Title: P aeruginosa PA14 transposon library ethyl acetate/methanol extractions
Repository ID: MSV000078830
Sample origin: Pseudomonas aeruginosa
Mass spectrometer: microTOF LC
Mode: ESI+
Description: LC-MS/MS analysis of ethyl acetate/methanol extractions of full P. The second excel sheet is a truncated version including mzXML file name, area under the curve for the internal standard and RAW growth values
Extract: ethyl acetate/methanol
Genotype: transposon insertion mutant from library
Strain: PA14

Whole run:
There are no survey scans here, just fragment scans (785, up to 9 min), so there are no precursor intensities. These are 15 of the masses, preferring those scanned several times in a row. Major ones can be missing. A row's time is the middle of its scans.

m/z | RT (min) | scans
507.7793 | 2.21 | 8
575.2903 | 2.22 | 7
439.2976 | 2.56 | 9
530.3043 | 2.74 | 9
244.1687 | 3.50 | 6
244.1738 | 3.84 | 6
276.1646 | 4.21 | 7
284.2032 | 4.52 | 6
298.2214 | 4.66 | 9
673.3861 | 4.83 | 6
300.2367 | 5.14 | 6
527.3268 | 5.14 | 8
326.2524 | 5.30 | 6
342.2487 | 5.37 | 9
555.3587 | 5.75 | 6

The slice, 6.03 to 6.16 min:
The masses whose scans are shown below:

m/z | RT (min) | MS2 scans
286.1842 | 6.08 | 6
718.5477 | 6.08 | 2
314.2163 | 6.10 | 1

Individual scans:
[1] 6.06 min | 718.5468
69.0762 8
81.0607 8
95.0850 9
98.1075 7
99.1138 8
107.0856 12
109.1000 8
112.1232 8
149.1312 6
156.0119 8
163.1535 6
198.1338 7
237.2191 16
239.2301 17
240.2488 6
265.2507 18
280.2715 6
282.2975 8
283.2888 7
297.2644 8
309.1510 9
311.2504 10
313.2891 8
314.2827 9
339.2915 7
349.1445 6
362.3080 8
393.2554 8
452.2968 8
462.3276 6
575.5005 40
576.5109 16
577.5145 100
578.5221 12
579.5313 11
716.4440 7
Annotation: Ion formula probably C39H77NO8P+. This scan alone may not settle the call.
Fragment ions: 578.5221 C33H73NO4P+; 576.5109 C33H71NO4P+; 362.3080 C23H40NO2+; 339.2915 C21H39O3+; 314.2827 C22H36N+; 313.2891 C23H37+; 265.2507 C18H33O+; 237.2191 C16H29O+; 149.1312 C11H17+; 109.1000 C8H13+; 107.0856 C8H11+; 95.0850 C7H11+

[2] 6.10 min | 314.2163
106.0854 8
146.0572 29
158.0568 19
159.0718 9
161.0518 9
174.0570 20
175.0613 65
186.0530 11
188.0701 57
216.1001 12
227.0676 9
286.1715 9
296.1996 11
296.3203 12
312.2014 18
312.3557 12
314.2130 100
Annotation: C20H28NO2+; most likely C20H27NO2 as [M+H]+. No structure assigned.
Fragment ions: 314.2130 C20H28NO2+ precursor; 296.1996 C20H26NO+ loss of H2O; 216.1001 C13H14NO2+ loss of C7H14; 188.0701 C11H10NO2+; 186.0530 C11H8NO2+; 174.0570 C10H8NO2+; 106.0854 C4H12NO2+

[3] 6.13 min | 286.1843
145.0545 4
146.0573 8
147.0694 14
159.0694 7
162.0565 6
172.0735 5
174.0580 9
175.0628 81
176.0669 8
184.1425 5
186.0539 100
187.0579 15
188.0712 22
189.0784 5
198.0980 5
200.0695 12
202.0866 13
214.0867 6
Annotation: Reads as calcium adduct ion (CaC15H29NNa+).

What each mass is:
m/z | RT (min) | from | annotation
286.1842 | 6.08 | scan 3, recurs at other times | probably a calcium adduct ion (perhaps background, or a peak's tail)
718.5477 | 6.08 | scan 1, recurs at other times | tentatively C39H77NO8P+ (perhaps background, or a peak's tail)
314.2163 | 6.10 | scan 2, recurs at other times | probably C20H27NO2 [M+H]+ (perhaps background, or a peak's tail)